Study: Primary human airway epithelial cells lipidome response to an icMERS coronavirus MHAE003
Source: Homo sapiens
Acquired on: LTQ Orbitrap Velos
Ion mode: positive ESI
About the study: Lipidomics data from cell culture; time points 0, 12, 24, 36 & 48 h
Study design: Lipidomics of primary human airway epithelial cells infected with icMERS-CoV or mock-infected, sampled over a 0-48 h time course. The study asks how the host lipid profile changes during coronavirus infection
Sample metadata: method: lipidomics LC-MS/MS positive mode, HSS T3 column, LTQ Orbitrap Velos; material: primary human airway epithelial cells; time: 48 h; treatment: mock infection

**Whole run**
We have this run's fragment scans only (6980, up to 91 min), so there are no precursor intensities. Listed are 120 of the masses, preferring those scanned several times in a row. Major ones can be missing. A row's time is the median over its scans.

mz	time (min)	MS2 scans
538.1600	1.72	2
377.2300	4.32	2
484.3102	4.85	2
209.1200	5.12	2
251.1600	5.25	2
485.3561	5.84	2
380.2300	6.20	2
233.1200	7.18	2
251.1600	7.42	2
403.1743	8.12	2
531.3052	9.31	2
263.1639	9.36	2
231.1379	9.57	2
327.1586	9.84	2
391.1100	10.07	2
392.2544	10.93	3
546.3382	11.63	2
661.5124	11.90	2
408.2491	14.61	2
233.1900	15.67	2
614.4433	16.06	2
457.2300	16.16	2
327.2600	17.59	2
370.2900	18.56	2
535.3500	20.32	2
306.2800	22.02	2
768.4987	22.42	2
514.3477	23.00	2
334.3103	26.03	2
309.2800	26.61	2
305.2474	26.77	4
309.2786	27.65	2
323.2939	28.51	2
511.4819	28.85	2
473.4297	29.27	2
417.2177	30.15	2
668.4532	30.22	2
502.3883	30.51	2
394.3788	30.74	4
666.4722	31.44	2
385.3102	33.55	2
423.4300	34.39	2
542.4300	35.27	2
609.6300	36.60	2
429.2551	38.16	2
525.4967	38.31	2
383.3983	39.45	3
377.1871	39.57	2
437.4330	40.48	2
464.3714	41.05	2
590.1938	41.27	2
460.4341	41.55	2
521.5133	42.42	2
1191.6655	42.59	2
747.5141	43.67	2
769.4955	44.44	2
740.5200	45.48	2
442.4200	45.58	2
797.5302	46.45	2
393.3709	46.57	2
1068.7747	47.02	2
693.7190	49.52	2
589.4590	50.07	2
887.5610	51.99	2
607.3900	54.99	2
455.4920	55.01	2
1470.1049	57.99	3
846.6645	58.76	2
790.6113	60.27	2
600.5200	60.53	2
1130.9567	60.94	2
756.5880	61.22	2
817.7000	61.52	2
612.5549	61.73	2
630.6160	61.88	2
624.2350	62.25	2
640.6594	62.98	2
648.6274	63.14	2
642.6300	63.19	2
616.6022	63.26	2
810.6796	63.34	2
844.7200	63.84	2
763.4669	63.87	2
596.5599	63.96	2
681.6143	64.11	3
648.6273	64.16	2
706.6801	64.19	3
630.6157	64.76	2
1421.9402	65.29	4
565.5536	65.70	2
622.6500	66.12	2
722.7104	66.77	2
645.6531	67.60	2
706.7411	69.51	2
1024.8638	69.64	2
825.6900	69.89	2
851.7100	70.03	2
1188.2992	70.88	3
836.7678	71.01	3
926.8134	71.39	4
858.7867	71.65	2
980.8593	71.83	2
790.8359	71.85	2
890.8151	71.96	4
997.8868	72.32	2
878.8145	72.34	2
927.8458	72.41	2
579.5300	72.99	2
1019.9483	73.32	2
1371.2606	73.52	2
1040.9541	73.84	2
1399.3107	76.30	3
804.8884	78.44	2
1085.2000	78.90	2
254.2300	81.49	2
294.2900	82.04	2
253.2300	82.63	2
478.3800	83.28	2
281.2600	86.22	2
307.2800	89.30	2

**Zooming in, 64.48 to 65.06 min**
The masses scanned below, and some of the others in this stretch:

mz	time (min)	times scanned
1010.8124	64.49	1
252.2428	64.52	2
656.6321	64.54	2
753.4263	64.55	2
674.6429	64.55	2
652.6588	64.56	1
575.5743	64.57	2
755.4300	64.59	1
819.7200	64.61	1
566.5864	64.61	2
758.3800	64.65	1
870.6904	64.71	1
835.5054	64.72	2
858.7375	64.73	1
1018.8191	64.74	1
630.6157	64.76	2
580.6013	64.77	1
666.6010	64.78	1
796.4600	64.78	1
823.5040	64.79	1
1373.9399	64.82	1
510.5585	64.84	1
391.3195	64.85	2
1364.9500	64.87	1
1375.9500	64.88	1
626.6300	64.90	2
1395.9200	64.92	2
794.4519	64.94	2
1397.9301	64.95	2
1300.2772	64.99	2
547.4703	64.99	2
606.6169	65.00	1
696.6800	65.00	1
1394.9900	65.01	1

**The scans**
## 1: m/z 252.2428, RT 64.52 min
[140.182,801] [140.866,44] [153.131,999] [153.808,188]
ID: Composition C15H30N3+; not identified further. A better scan would help confirm this. Much of the strong signal is not assigned to this ion.

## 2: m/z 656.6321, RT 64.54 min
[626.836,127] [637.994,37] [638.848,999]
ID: Ion formula probably C44H82NO2+. A better scan would help confirm this. Much of the strong signal is not assigned to this ion.

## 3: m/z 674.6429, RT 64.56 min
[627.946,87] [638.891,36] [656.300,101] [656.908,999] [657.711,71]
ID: Composition C44H84NO3+; not identified further. A better scan would help confirm this. Much of the strong signal is not assigned to this ion.

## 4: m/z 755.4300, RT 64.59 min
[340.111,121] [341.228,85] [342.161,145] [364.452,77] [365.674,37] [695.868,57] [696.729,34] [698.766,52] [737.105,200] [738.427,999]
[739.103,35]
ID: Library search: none. Formula: undetermined.

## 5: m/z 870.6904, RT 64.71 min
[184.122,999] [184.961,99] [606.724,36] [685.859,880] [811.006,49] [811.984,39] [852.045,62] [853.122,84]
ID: Ion formula probably C50H97NO8P+. A better scan would help confirm this. Much of the strong signal is not assigned to this ion.

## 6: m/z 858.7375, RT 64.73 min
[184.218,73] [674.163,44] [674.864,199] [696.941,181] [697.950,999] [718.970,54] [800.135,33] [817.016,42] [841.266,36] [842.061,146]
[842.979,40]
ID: Ion formula probably C50H100NO9+. A better scan would help confirm this. Much of the strong signal is not assigned to this ion.

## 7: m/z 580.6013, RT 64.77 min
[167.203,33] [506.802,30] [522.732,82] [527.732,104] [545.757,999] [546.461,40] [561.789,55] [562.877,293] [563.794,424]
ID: Ion formula probably C38H78NO2+. A better scan would help confirm this. Much of the strong signal is not assigned to this ion.

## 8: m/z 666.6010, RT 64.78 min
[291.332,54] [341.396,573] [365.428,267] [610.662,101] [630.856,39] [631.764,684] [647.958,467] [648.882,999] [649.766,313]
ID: Ion formula probably C41H80NO5+. A better scan would help confirm this.

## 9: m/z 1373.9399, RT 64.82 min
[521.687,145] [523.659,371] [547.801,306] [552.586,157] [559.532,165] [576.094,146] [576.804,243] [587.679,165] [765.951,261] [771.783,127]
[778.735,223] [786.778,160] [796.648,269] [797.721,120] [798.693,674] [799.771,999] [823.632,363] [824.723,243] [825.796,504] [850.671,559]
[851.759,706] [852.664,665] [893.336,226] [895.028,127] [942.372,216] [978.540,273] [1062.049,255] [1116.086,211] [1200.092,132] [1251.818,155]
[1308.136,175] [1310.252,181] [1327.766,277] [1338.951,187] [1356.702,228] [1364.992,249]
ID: Ion formula probably C75H139O17P2+. Another ion of the same compound would help confirm this. Much of the strong signal is not assigned to this ion.

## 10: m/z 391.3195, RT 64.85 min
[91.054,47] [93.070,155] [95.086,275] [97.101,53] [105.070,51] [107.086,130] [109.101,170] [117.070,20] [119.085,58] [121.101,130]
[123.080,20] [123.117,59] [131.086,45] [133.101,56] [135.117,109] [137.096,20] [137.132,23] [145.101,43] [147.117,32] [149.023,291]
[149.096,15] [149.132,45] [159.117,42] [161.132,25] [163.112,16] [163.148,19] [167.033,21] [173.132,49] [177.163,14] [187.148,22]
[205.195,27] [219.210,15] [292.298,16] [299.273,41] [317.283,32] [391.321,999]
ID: Fragment formulas: 109.101 C8H13+, 95.086 C7H11+, 93.070 C7H9+. Composition C25H43O3+; not identified further. (p = 0.99)

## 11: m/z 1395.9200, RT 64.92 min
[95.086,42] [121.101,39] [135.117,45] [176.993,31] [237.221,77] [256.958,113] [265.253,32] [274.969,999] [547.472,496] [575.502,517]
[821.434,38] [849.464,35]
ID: Fragments: 274.969 C3H10NaO9P2+, 256.958 C3H8NaO8P2+, 237.221 C16H29O+, 135.117 C10H15+, 95.086 C7H11+. Likely formula C75H138O17P2 ([M+Na]+, ion C75H138NaO17P2+). (p = 0.82) Likely class: Glycerophospholipids.

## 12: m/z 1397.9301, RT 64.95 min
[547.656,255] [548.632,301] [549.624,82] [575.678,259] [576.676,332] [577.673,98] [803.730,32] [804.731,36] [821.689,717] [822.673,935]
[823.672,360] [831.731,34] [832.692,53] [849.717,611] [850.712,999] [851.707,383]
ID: Ion formula probably C75H138NaO17P2+. The selected precursor is its M+2 isotope peak.

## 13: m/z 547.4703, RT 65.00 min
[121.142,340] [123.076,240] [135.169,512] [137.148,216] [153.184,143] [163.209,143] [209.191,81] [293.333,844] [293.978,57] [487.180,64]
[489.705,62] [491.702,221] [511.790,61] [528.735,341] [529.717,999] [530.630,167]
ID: Composition C35H63O4+; not identified further. A better scan would help confirm this.

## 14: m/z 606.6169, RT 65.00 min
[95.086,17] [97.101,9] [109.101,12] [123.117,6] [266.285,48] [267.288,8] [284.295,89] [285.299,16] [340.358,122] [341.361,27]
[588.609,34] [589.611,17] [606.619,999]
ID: Assigned ions: 588.609 C40H78NO+, 340.358 C22H46NO+, 284.295 C18H38NO+, 266.285 C18H36N+. A weak lead: Cer 40:0;O2, C40H81NO3, [M+H-H2O]+. (p = 0.60)

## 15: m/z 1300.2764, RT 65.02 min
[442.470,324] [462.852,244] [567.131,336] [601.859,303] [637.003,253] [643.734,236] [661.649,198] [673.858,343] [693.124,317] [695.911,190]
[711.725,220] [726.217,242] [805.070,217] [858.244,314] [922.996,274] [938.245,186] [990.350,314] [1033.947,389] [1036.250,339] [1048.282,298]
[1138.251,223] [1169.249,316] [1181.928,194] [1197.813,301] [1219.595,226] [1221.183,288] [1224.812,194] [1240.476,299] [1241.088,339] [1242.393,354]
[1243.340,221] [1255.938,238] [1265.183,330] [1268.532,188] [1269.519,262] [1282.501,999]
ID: Ion formula probably C84H167N2O6+. Another ion of the same compound would help confirm this. Much of the strong signal is not assigned to this ion.

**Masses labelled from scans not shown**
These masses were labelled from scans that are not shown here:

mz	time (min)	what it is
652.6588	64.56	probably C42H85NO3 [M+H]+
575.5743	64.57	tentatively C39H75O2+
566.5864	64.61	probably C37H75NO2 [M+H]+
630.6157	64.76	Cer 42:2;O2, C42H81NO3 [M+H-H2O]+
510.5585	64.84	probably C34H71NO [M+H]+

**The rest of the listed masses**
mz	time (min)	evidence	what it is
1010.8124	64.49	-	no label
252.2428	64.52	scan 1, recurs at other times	probably C15H30N3+ (the spectrum may be mixed) (perhaps background, or a peak's tail)
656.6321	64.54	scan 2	tentatively C44H82NO2+ (the spectrum may be mixed)
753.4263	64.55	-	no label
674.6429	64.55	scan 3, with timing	probably C44H84NO3+ (the spectrum may be mixed), though it may just be [M+Na]+ of the molecule that gives 652.6588 (C42H85NO3)
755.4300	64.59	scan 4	no label
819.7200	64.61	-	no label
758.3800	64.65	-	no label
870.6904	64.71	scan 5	tentatively C50H97NO8P+ (the spectrum may be mixed)
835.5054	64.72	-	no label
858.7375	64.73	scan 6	tentatively C50H100NO9+ (the spectrum may be mixed)
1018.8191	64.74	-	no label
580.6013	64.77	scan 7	tentatively C38H78NO2+ (the spectrum may be mixed)
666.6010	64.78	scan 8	tentatively C41H80NO5+
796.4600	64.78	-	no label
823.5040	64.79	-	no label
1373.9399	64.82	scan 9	tentatively C75H139O17P2+ (the spectrum may be mixed)
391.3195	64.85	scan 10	C25H43O3+
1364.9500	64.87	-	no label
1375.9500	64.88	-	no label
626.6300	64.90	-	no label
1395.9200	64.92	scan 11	probably C75H138O17P2 [M+Na]+
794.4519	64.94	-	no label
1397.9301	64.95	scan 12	perhaps an isotope peak of C75H138NaO17P2+
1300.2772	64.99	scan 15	tentatively C84H167N2O6+ (the spectrum may be mixed)
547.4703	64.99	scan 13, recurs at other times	probably C35H63O4+ (perhaps background, or a peak's tail)
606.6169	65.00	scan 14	tentatively Cer 40:0;O2, C40H81NO3 [M+H-H2O]+
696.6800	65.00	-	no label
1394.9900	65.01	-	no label